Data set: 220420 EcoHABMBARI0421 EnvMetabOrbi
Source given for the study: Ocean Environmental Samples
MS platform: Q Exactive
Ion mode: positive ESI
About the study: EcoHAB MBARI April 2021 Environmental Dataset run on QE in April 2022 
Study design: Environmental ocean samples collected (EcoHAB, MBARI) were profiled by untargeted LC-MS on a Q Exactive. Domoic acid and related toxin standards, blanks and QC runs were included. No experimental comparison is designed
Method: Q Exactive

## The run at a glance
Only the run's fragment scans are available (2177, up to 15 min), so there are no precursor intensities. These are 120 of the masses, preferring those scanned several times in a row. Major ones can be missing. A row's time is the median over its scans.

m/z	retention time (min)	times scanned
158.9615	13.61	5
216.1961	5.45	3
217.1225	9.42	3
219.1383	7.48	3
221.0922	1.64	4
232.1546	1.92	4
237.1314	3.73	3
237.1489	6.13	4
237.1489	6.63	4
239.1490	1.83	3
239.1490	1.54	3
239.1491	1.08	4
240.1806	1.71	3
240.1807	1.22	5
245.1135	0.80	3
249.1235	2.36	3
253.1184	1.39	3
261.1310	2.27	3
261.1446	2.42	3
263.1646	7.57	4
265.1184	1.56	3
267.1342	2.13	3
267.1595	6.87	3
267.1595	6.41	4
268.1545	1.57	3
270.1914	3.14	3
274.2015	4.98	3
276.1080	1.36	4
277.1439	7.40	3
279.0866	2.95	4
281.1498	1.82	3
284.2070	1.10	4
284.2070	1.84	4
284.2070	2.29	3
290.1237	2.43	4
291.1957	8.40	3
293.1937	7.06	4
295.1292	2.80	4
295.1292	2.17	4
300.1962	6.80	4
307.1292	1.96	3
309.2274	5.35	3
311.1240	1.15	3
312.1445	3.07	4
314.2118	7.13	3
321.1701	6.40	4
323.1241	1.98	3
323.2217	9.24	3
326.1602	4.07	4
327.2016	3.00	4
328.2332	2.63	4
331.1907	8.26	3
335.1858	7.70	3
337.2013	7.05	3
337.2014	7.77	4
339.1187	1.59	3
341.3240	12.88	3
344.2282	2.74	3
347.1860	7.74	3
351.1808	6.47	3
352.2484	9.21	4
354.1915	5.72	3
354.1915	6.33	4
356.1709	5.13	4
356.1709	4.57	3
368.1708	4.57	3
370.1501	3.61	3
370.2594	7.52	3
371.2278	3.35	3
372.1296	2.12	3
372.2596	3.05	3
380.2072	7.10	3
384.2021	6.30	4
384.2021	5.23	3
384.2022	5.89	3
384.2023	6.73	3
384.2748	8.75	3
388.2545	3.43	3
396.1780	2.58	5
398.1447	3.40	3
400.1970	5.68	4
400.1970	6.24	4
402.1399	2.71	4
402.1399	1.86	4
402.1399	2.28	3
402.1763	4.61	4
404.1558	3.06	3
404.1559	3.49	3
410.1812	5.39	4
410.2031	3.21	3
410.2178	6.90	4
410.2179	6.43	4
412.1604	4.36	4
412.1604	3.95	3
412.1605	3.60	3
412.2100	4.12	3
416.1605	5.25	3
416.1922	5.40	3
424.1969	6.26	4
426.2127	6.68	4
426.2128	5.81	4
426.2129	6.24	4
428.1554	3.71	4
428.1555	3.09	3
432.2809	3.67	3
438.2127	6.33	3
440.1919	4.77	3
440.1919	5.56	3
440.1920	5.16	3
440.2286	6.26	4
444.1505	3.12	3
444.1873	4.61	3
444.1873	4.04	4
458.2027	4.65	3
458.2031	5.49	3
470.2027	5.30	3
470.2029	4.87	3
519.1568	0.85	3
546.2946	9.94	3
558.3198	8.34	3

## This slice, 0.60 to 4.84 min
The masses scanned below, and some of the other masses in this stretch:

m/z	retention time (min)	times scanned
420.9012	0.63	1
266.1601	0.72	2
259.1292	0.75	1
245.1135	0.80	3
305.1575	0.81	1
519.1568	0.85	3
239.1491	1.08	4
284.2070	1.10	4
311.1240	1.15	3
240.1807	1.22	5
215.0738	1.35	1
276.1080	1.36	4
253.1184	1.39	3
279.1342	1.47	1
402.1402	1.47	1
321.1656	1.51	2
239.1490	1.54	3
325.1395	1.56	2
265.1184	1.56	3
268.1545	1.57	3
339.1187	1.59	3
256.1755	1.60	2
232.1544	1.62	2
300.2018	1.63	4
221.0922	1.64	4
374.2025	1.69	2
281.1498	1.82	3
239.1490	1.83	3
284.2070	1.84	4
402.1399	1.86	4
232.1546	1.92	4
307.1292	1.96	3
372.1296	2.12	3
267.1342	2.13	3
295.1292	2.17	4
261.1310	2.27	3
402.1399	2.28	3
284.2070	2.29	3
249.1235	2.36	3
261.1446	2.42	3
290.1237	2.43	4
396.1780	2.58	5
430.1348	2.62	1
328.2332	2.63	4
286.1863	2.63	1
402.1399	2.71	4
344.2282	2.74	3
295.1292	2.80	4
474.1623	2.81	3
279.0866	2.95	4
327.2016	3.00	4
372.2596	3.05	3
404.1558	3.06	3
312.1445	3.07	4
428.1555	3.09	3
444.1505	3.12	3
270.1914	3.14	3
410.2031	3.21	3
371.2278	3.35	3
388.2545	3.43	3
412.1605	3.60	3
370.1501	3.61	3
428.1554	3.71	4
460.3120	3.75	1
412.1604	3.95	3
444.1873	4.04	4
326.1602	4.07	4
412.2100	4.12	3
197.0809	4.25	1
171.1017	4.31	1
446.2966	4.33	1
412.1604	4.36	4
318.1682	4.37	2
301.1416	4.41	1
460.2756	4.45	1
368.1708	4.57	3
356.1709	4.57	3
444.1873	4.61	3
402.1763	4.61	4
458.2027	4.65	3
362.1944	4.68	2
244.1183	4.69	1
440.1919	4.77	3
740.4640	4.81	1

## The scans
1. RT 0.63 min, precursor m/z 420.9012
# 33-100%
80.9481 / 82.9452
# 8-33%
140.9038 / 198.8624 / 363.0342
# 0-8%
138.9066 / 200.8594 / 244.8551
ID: Likely inorganic or metal-containing ion. (p = 0.65)

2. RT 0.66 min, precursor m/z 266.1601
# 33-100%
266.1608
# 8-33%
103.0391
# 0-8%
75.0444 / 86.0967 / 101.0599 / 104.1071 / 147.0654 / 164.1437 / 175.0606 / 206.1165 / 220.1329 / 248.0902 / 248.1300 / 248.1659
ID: Best ion formula, uncertain: C11H24NO6+. The call may need more than this one scan. (p = 0.67).
Annotated peaks:
- 75.0444: C3H7O2+
- 101.0599: C5H9O2+
- 103.0391: C4H7O3+
- 147.0654: C6H11O4+
- 266.1608: C11H24NO6+ (precursor)

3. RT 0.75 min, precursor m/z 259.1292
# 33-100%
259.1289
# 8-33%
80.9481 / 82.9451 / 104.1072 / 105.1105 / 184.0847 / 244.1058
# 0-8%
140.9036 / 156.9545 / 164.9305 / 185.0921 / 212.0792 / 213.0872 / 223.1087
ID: Ion C11H19N2O5+, likely [M+H]+ of C11H18N2O5; structure open.

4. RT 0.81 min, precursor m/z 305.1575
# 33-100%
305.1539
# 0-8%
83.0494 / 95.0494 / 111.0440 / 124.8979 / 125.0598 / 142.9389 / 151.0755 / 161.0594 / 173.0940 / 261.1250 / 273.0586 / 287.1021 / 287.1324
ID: By mass alone: 151.0755 C9H11O2+, 125.0598 C7H9O2+, 111.0440 C6H7O2+, 95.0494 C6H7O+, 83.0494 C5H7O+. No formula scored well. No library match.

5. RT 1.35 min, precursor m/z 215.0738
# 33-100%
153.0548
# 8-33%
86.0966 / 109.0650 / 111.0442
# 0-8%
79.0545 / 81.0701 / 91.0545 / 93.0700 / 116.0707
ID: By mass alone: 153.0548 C8H9O3+, 111.0442 C6H7O2+, 109.0650 C7H9O+, 93.0700 C7H9+, 81.0701 C6H9+, 79.0545 C6H7+. No formula scored well. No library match.

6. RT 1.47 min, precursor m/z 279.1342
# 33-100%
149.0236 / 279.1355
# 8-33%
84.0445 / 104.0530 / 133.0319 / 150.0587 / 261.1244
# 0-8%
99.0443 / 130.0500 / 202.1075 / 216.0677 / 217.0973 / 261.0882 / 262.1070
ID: Best ion formula, uncertain: C14H19N2O4+. (p = 0.58).
Annotated peaks:
- 84.0445: C4H6NO+
- 99.0443: C5H7O2+
- 130.0500: C5H8NO3+
- 149.0236: C8H5O3+
- 202.1075: C9H16NO4+
- 217.0973: C12H13N2O2+
- 261.1244: C14H17N2O3+
- 262.1070: C14H16NO4+
- 279.1355: C14H19N2O4+ (precursor)

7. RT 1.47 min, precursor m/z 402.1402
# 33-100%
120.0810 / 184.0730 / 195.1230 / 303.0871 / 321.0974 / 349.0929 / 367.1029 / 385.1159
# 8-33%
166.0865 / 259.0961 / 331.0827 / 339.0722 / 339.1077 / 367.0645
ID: Level 4: C17H24NO10+.
Annotated peaks:
- 120.0810: C8H10N+
- 166.0865: C9H12NO2+
- 195.1230: C8H19O5+
- 259.0961: C15H15O4+
- 303.0871: C16H15O6+
- 321.0974: C16H17O7+
- 339.0722: C15H15O9+
- 339.1077: C16H19O8+
- 349.0929: C17H17O8+
- 367.1029: C17H19O9+

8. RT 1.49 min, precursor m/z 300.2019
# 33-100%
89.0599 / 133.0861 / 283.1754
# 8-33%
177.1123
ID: [M+NH4]+ of C12H26O7: Hexaethylene glycol, OCCOCCOCCOCCOCCOCCO. (p = 0.94). Class: Organooxygen compounds.
Chance of each structure for C12H26O7 [M+NH4]+:
- Hexaethylene glycol, OCCOCCOCCOCCOCCOCCO: 94%
- something else: 6%
Annotated peaks:
- 89.0599: C4H9O2+ (*CCOCCO)
- 133.0861: C6H13O3+ (*CCOCCOCCO)
- 283.1754: C12H27O7+

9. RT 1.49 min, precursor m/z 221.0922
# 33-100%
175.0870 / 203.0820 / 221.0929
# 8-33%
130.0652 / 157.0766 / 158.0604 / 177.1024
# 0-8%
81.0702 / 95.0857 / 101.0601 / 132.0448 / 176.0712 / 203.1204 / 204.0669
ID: Composition C11H13N2O3+; not identified further. (p = 1.00).
Annotated peaks:
- 81.0702: C6H9+
- 95.0857: C7H11+
- 101.0601: C5H9O2+
- 130.0652: C9H8N+
- 132.0448: C8H6NO+
- 157.0766: C10H9N2+
- 158.0604: C10H8NO+
- 175.0870: C10H11N2O+
- 176.0712: C10H10NO2+
- 177.1024: C10H13N2O+
- 203.0820: C11H11N2O2+
- 221.0929: C11H13N2O3+ (precursor)

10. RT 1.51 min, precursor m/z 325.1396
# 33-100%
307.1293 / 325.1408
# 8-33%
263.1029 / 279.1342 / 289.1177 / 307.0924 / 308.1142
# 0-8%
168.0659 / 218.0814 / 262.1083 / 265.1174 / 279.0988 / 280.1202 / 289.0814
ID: Composition C15H21N2O6+; not identified further. (p = 0.99).
Annotated peaks:
- 168.0659: C8H10NO3+
- 218.0814: C12H12NO3+
- 262.1083: C14H16NO4+
- 263.1029: C13H15N2O4+
- 279.0988: C13H15N2O5+
- 279.1342: C14H19N2O4+
- 289.1177: C15H17N2O4+
- 307.1293: C15H19N2O5+
- 308.1142: C15H18NO6+
- 325.1408: C15H21N2O6+ (precursor)

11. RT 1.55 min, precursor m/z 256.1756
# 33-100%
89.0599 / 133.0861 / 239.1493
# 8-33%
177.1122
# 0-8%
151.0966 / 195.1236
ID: [M+NH4]+ of C10H22O6: pentaethylene glycol, OCCOCCOCCOCCOCCO. (p = 0.91). Class: Organooxygen compounds.
Chance of each structure for C10H22O6 [M+NH4]+:
- pentaethylene glycol, OCCOCCOCCOCCOCCO: 91%
- something else: 9%
Annotated peaks:
- 89.0599: C4H9O2+ (*CCOCCO)
- 133.0861: C6H13O3+ (*CCOCCOCCO)
- 151.0966: C6H15O4+ (*OCCOCCOCCO)
- 177.1122: C8H17O4+ (*CCOCCOCCOCCO)
- 195.1236: C8H19O5+ (*OCCOCCOCCOCCO)
- 239.1493: C10H23O6+

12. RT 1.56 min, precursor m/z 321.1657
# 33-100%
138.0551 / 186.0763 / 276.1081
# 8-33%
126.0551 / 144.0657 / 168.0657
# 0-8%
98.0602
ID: Composition C13H25N2O7+; not identified further. (p = 1.00). Class: Organooxygen compounds.
Annotated peaks:
- 98.0602: C5H8NO+
- 126.0551: C6H8NO2+
- 138.0551: C7H8NO2+
- 144.0657: C6H10NO3+
- 168.0657: C8H10NO3+
- 186.0763: C8H12NO4+
- 276.1081: C11H18NO7+

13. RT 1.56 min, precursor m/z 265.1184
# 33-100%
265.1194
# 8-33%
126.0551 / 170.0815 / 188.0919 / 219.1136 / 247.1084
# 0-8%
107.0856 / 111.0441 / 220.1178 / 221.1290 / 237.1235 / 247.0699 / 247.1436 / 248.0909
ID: Composition C13H17N2O4+; not identified further. (p = 0.99).
Annotated peaks:
- 107.0856: C8H11+
- 111.0441: C6H7O2+
- 126.0551: C6H8NO2+
- 170.0815: C8H12NO3+
- 188.0919: C8H14NO4+
- 219.1136: C12H15N2O2+
- 221.1290: C12H17N2O2+
- 237.1235: C12H17N2O3+
- 247.1084: C13H15N2O3+
- 265.1194: C13H17N2O4+ (precursor)

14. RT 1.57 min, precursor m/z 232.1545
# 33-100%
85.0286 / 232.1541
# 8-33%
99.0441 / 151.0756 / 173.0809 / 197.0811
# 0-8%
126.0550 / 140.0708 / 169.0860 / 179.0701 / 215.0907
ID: [M+H]+ of CAR 4:0, C11H21NO4 (rule-based lipid annotation).
Annotated peaks:
- 85.0286: C4H5O2+
- 99.0441: C5H7O2+
- 126.0550: C6H8NO2+
- 151.0756: C9H11O2+
- 169.0860: C9H13O3+
- 173.0809: C8H13O4+
- 232.1541: C11H22NO4+ (precursor)

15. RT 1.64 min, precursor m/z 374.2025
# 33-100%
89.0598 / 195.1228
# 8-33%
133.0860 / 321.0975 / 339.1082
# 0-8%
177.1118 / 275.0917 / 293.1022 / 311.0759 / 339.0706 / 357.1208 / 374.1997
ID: Ion C14H32NO10+, likely [M+NH4]+ of C14H28O10; structure open. (p = 0.99).
Chance of each structure for C14H28O10 [M+NH4]+:
- OCCOCCOCCOCCOC1OC(CO)C(O)C(O)C1O: 44%
- something else: 56%
Annotated peaks:
- 89.0598: C4H9O2+
- 133.0860: C6H13O3+
- 177.1118: C8H17O4+
- 195.1228: C8H19O5+
- 374.1997: C14H32NO10+ (precursor)

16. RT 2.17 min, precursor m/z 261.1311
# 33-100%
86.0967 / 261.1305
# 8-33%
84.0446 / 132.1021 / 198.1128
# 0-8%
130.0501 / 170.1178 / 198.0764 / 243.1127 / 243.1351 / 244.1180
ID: By mass alone: 132.1021 C6H14NO2+, 86.0967 C5H12N+, 84.0446 C4H6NO+. Commonly read as 86.0967 (leucine or isoleucine immonium), 84.0446 (glutamate or glutamine fragment), though other structures fit. No formula scored well. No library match.

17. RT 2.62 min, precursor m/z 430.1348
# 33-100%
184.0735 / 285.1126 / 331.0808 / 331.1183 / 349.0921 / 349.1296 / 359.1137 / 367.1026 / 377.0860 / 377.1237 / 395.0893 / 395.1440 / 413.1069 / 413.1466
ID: No formula scored well. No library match.

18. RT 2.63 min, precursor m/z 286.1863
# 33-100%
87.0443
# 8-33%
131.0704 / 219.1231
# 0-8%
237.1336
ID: Ion C11H28NO7+, likely [M+NH4]+ of C11H24O7; structure open. (p = 0.70).
Chance of each structure for C11H24O7 [M+NH4]+:
- COC(O)COCCOCCOCCOCCO: 15%
- something else: 85%
Annotated peaks:
- 87.0443: C4H7O2+
- 131.0704: C6H11O3+
- 219.1231: C10H19O5+
- 237.1336: C10H21O6+

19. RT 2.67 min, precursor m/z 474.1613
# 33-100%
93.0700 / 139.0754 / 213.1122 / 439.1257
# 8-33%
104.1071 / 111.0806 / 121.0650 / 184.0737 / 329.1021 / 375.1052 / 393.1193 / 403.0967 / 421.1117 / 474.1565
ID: Best ion formula, uncertain: C20H28NO12+. This scan alone may not settle the call. (p = 0.86).
Annotated peaks:
- 93.0700: C7H9+
- 111.0806: C7H11O+
- 121.0650: C8H9O+
- 139.0754: C8H11O2+
- 213.1122: C11H17O4+
- 329.1021: C18H17O6+
- 393.1193: C19H21O9+
- 474.1565: C20H28NO12+ (precursor)

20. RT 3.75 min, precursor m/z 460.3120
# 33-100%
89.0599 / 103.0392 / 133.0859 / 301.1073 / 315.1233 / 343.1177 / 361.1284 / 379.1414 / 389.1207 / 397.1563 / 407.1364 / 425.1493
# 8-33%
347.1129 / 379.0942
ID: Best ion formula, uncertain: C20H46NO10+. This scan alone may not settle the call. Some main peaks are unassigned, so the spectrum may be mixed.

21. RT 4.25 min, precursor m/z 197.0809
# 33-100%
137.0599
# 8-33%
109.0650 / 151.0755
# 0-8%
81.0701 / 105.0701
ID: Ion C10H13O4+, likely [M+H]+ of C10H12O4; structure open. (p = 0.92).
Annotated peaks:
- 81.0701: C6H9+
- 105.0701: C8H9+
- 109.0650: C7H9O+
- 137.0599: C8H9O2+
- 151.0755: C9H11O2+

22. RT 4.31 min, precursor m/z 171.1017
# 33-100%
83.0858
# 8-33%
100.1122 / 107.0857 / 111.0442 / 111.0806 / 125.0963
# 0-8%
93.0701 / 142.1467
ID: Composition C9H15O3+; not identified further. (p = 1.00). Class: Lactones.
Annotated peaks:
- 83.0858: C6H11+
- 93.0701: C7H9+
- 107.0857: C8H11+
- 111.0442: C6H7O2+
- 111.0806: C7H11O+
- 125.0963: C8H13O+

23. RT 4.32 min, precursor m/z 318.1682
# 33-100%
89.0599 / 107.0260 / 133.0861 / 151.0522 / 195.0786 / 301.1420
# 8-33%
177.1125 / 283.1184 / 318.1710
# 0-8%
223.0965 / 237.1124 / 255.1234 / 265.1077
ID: Tentatively OCCOCCOCCOCCOCCOCCCl (C12H25ClO6, [M+NH4]+). (p = 0.56).
Chance of each structure for C12H25ClO6 [M+NH4]+:
- OCCOCCOCCOCCOCCOCCCl: 56%
- something else: 44%
Annotated peaks:
- 89.0599: C4H9O2+
- 107.0260: C4H8ClO+
- 133.0861: C6H13O3+
- 151.0522: C6H12ClO2+
- 301.1420: C12H26ClO6+
- 318.1710: C12H29ClNO6+ (precursor)

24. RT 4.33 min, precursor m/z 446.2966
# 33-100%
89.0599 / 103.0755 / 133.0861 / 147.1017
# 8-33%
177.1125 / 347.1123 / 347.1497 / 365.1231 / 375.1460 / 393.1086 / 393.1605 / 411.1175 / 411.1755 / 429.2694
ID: Ion C19H44NO10+, likely [M+NH4]+ of C19H40O10; structure open. (p = 0.98). Class: Organooxygen compounds.
Chance of each structure for C19H40O10 [M+NH4]+:
- nonaethylene glycol monomethyl ether, COCCOCCOCCOCCOCCOCCOCCOCCOCCO: 25%
- something else: 75%
Annotated peaks:
- 89.0599: C4H9O2+
- 103.0755: C5H11O2+
- 133.0861: C6H13O3+
- 147.1017: C7H15O3+
- 177.1125: C8H17O4+
- 429.2694: C19H41O10+

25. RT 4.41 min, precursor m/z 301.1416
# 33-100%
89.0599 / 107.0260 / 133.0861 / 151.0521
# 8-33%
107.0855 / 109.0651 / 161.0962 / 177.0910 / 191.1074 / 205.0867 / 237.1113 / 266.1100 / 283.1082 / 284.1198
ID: Elutes with scan 23, and the two masses fit one molecule, C12H25ClO6, as [M+NH4]+ there and [M+H]+ here. Without that clue: Best ion formula, uncertain: C16H22NaO4+. (p = 0.60).
Annotated peaks:
- 107.0855: C8H11+
- 109.0651: C7H9O+
- 161.0962: C11H13O+
- 177.0910: C11H13O2+
- 191.1074: C12H15O2+
- 205.0867: C12H13O3+

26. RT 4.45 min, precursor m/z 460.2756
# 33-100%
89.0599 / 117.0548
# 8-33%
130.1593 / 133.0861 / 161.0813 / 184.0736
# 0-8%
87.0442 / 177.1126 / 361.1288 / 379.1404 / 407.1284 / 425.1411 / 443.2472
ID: Ion C19H42NO11+, likely [M+NH4]+ of C19H38O11; structure open. (p = 0.98). Class: Carboxylic acids and derivatives.
Chance of each structure for C19H38O11 [M+NH4]+:
- COC(=O)COCCOCCOCCOCCOCCOCCOCCOCCO: 23%
- O=C(O)CCOCCOCCOCCOCCOCCOCCOCCOCCO: 7%
- something else: 70%
Annotated peaks:
- 87.0442: C4H7O2+
- 89.0599: C4H9O2+
- 117.0548: C5H9O3+
- 133.0861: C6H13O3+
- 161.0813: C7H13O4+
- 177.1126: C8H17O4+

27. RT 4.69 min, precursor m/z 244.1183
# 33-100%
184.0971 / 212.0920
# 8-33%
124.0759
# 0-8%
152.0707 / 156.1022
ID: Ion C11H18NO5+, likely [M+H]+ of C11H17NO5; structure open. (p = 0.97). Class: Carboxylic acids and derivatives.
Annotated peaks:
- 124.0759: C7H10NO+
- 152.0707: C8H10NO2+
- 156.1022: C8H14NO2+
- 184.0971: C9H14NO3+
- 212.0920: C10H14NO4+

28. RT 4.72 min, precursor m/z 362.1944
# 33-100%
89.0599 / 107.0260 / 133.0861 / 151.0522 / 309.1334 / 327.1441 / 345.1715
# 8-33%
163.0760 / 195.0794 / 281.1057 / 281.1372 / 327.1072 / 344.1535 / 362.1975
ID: Composition C14H33ClNO7+; not identified further. (p = 0.91).
Annotated peaks:
- 89.0599: C4H9O2+
- 107.0260: C4H8ClO+
- 133.0861: C6H13O3+
- 151.0522: C6H12ClO2+
- 163.0760: C10H11O2+
- 195.0794: C8H16ClO3+
- 362.1975: C14H33ClNO7+ (precursor)

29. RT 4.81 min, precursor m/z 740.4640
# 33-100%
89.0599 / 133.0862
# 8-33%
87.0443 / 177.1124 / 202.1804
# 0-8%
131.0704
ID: Composition C32H70NO17+; not identified further. (p = 0.91).
Annotated peaks:
- 87.0443: C4H7O2+
- 89.0599: C4H9O2+
- 131.0704: C6H11O3+
- 133.0862: C6H13O3+
- 177.1124: C8H17O4+
- 202.1804: C11H24NO2+

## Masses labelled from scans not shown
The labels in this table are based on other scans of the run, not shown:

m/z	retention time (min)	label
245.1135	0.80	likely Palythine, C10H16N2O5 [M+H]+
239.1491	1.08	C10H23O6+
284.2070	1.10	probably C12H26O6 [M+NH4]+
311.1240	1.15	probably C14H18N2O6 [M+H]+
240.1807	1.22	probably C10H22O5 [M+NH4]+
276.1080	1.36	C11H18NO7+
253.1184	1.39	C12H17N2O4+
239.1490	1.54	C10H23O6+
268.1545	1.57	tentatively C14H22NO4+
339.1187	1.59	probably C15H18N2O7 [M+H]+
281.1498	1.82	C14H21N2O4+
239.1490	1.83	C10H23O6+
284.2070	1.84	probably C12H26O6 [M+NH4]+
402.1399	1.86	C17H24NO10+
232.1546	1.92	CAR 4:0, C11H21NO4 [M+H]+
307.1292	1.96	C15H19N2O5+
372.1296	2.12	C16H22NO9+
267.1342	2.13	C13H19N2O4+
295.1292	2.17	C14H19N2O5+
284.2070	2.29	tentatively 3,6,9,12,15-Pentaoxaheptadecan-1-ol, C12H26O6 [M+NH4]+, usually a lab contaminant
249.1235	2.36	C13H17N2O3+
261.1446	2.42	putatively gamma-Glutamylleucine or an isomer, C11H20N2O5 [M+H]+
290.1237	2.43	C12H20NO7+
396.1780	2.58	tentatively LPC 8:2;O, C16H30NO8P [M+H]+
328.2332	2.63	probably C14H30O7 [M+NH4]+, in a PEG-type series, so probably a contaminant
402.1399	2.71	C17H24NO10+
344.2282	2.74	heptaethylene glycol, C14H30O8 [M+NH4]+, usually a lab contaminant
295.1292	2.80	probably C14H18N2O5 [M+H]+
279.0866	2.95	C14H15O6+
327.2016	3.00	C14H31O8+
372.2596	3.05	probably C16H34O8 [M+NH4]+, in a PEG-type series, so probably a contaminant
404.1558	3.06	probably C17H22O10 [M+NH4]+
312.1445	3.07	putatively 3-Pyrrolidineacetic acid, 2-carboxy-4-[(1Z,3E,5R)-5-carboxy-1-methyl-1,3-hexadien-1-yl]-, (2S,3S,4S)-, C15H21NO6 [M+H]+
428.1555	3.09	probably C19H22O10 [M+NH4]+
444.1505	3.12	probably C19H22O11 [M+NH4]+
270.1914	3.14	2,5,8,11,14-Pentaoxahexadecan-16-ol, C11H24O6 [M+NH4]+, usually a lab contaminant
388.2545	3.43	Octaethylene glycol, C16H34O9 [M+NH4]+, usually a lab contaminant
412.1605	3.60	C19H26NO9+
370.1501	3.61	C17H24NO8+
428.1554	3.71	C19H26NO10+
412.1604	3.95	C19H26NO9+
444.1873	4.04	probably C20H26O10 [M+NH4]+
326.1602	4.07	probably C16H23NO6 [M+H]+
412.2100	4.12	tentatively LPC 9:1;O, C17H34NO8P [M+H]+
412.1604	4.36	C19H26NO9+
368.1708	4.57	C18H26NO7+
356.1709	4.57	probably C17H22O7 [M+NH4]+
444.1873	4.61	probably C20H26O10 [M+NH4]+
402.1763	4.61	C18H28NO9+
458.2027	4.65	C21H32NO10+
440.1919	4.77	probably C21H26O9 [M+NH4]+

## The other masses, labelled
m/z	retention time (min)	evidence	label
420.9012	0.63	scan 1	probably an inorganic or metal-containing ion
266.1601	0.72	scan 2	tentatively C11H24NO6+
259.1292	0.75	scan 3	probably C11H18N2O5 [M+H]+
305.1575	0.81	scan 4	not assigned
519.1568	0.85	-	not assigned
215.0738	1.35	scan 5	not assigned
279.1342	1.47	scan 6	tentatively C14H19N2O4+
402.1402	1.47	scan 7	C17H24NO10+
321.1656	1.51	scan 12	C13H25N2O7+
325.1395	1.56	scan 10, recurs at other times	C15H21N2O6+ (perhaps background, or a peak's tail)
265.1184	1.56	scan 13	C13H17N2O4+
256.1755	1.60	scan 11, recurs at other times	pentaethylene glycol, C10H22O6 [M+NH4]+, usually a lab contaminant (perhaps background, or a peak's tail)
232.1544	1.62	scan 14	CAR 4:0, C11H21NO4 [M+H]+
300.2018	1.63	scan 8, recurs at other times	Hexaethylene glycol, C12H26O7 [M+NH4]+, usually a lab contaminant (perhaps background, or a peak's tail)
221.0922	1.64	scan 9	C11H13N2O3+
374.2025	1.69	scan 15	probably C14H28O10 [M+NH4]+
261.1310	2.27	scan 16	not assigned
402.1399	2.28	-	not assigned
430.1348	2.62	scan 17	not assigned
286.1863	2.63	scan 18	probably C11H24O7 [M+NH4]+
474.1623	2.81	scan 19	tentatively C20H28NO12+
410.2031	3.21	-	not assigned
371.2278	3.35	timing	probably [M+H]+ of the molecule that gives 388.2545 (Octaethylene glycol), usually a lab contaminant
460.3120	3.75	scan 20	tentatively C20H46NO10+ (the spectrum may be mixed), in a PEG-type series, so probably a contaminant
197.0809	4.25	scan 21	probably C10H12O4 [M+H]+
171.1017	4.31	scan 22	C9H15O3+
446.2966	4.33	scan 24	probably C19H40O10 [M+NH4]+, in a PEG-type series, so probably a contaminant
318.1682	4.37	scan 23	tentatively OCCOCCOCCOCCOCCOCCCl, C12H25ClO6 [M+NH4]+, usually a lab contaminant
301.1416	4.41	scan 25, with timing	tentatively C16H22NaO4+, though it may just be [M+H]+ of the molecule that gives 318.1682 (tentatively OCCOCCOCCOCCOCCOCCCl), usually a lab contaminant
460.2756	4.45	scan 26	probably C19H38O11 [M+NH4]+
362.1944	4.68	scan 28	C14H33ClNO7+
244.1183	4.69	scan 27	probably C11H17NO5 [M+H]+
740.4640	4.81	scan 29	C32H70NO17+, in a PEG-type series, so probably a contaminant

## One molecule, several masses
- At 3.43 min, 2 masses probably come from one molecule, Octaethylene glycol (C16H34O9), usually a lab contaminant: 388.2545 [M+NH4]+ and 371.2278 [M+H]+.